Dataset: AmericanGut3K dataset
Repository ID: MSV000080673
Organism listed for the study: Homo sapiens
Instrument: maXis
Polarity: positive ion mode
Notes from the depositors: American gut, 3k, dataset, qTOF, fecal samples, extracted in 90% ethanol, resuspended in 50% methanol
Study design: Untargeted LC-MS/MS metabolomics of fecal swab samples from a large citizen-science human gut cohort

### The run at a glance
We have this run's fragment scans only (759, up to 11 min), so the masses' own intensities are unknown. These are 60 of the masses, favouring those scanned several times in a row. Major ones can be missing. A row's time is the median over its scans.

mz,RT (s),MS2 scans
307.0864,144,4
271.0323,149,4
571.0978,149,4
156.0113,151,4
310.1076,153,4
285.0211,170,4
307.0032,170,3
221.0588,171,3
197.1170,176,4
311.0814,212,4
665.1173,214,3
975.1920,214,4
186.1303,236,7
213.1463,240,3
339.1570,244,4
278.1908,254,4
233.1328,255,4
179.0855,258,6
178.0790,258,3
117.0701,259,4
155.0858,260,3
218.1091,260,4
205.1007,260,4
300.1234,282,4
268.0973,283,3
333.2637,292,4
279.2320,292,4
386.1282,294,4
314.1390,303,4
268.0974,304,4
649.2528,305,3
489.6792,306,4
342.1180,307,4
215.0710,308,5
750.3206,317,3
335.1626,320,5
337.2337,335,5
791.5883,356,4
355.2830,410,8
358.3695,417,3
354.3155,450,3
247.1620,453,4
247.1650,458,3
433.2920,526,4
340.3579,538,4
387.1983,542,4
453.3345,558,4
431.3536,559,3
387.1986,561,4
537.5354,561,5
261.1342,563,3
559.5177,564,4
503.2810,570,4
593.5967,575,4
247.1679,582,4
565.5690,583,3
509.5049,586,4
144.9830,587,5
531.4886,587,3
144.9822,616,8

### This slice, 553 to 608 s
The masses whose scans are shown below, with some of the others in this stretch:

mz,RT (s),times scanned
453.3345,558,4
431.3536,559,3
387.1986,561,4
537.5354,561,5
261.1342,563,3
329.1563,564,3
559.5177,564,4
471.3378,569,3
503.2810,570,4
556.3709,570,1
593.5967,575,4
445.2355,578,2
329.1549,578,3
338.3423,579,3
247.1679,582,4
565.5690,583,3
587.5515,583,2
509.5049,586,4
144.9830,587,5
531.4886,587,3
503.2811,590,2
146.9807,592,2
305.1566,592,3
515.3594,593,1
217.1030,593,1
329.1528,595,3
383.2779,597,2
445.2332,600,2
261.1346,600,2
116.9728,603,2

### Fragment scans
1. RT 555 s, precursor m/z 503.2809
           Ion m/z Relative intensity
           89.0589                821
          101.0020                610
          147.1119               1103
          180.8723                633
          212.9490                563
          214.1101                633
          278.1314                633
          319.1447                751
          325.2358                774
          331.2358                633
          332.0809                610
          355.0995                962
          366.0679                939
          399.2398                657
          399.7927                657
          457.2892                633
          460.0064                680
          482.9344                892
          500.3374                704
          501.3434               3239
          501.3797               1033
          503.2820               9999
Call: Low-mass fragments fit 147.1119 C6H15N2O2+, 89.0589 C4H9O2+. Possible markers: 89.0589 (polyethylene glycol unit).

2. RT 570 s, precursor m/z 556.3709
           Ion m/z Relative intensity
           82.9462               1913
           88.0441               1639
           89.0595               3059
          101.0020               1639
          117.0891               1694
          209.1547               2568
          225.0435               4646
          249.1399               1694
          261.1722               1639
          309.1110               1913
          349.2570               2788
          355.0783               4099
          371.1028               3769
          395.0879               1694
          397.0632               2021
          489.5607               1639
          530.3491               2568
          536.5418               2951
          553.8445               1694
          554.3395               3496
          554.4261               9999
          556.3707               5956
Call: Low-mass fragments fit 89.0595 C4H9O2+. Possible markers: 89.0595 (polyethylene glycol unit).

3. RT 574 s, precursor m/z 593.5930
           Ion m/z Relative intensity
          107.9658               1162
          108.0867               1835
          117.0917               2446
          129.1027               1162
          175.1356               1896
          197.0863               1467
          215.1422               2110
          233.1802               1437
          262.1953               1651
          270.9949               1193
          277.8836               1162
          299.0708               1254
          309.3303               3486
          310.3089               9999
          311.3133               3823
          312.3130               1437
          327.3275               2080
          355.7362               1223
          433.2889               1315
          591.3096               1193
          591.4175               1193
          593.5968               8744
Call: Low-mass fragments fit 129.1027 C6H13N2O+, 117.0917 C6H13O2+.

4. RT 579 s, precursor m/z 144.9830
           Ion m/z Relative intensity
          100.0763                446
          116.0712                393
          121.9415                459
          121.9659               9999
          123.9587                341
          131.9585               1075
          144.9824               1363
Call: Reads as inorganic or metal-containing ion. Confidence 0.80.

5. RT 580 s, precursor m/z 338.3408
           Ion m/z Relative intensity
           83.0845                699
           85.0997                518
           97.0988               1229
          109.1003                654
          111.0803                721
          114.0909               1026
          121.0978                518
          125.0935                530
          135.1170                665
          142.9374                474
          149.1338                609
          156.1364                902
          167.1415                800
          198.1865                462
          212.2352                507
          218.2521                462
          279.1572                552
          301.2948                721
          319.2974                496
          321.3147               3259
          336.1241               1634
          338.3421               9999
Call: Ion formula C22H44NO+; adduct and structure open. This scan alone may not settle the call.

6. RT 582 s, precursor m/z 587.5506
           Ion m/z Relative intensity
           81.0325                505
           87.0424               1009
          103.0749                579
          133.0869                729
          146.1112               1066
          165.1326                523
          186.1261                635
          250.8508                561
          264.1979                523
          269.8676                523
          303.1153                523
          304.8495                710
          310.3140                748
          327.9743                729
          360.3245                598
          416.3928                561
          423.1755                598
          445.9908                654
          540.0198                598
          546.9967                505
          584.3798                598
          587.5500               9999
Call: Best ion formula, uncertain: C36H72N2NaO2+. This ion alone may not settle the call.

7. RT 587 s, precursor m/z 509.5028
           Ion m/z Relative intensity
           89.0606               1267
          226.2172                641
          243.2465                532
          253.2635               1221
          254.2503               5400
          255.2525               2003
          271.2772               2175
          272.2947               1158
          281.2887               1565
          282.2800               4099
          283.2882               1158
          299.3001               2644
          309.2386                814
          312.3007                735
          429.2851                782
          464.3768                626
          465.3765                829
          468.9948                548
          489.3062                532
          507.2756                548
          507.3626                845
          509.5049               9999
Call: Best ion formula, uncertain: C32H65N2O2+. This scan alone may not settle the call.

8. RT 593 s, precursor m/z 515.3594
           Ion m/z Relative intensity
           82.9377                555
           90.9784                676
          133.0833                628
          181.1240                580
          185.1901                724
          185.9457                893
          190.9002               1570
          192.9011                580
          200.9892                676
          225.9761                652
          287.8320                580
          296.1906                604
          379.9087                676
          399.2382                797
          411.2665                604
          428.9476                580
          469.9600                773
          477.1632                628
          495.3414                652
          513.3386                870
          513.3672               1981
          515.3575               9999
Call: Best ion formula, uncertain: C28H51O8+. This scan alone may not settle the call.

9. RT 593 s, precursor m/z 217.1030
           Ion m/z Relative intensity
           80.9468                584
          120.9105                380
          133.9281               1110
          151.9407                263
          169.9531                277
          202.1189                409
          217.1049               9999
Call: Reads as inorganic or metal-containing ion. This scan alone may not settle the call. Confidence 0.58.

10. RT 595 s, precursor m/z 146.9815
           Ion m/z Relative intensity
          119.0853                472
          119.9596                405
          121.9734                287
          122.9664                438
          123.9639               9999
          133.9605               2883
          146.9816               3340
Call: Reads as inorganic or metal-containing ion. Confidence 0.80.

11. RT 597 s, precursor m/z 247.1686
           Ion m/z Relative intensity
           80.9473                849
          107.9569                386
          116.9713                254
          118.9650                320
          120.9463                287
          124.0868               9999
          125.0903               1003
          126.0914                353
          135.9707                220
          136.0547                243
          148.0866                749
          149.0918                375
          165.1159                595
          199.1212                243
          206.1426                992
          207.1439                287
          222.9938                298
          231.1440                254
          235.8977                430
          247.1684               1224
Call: Best ion formula, uncertain: C16H23O2+. This scan alone may not settle the call. Much of the strong signal is not assigned to this ion.

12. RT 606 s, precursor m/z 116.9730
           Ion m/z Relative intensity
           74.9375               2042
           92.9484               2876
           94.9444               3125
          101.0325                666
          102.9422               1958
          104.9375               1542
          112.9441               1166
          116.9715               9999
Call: Reads as inorganic or metal-containing ion. Confidence 0.80.

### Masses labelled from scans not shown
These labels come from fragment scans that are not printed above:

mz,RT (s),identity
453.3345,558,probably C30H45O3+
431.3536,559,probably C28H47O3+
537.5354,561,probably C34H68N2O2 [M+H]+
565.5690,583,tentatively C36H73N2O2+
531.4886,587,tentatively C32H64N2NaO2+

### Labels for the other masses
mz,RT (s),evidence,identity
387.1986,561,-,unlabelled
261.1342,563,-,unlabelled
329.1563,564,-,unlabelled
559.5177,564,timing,probably [M+Na]+ of the molecule that gives 537.5354 (C34H68N2O2)
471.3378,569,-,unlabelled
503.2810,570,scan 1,unlabelled
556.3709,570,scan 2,unlabelled
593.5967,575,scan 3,unlabelled
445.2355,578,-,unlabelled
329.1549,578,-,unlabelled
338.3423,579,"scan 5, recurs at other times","probably C22H44NO+ (perhaps background, or a peak's tail)"
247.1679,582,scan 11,tentatively C16H23O2+ (the spectrum may be mixed)
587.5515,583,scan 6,tentatively C36H72N2NaO2+
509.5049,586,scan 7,tentatively C32H65N2O2+
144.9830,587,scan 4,probably an inorganic or metal-containing ion
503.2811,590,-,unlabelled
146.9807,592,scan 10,probably an inorganic or metal-containing ion
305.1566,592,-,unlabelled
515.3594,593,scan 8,tentatively C28H51O8+
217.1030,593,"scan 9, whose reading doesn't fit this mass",unlabelled
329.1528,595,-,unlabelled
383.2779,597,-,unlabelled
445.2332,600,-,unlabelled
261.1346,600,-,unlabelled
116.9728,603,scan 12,probably an inorganic or metal-containing ion

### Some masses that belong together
- At 561 s, 2 masses probably come from one molecule, C34H68N2O2: 537.5354 [M+H]+ and 559.5177 [M+Na]+.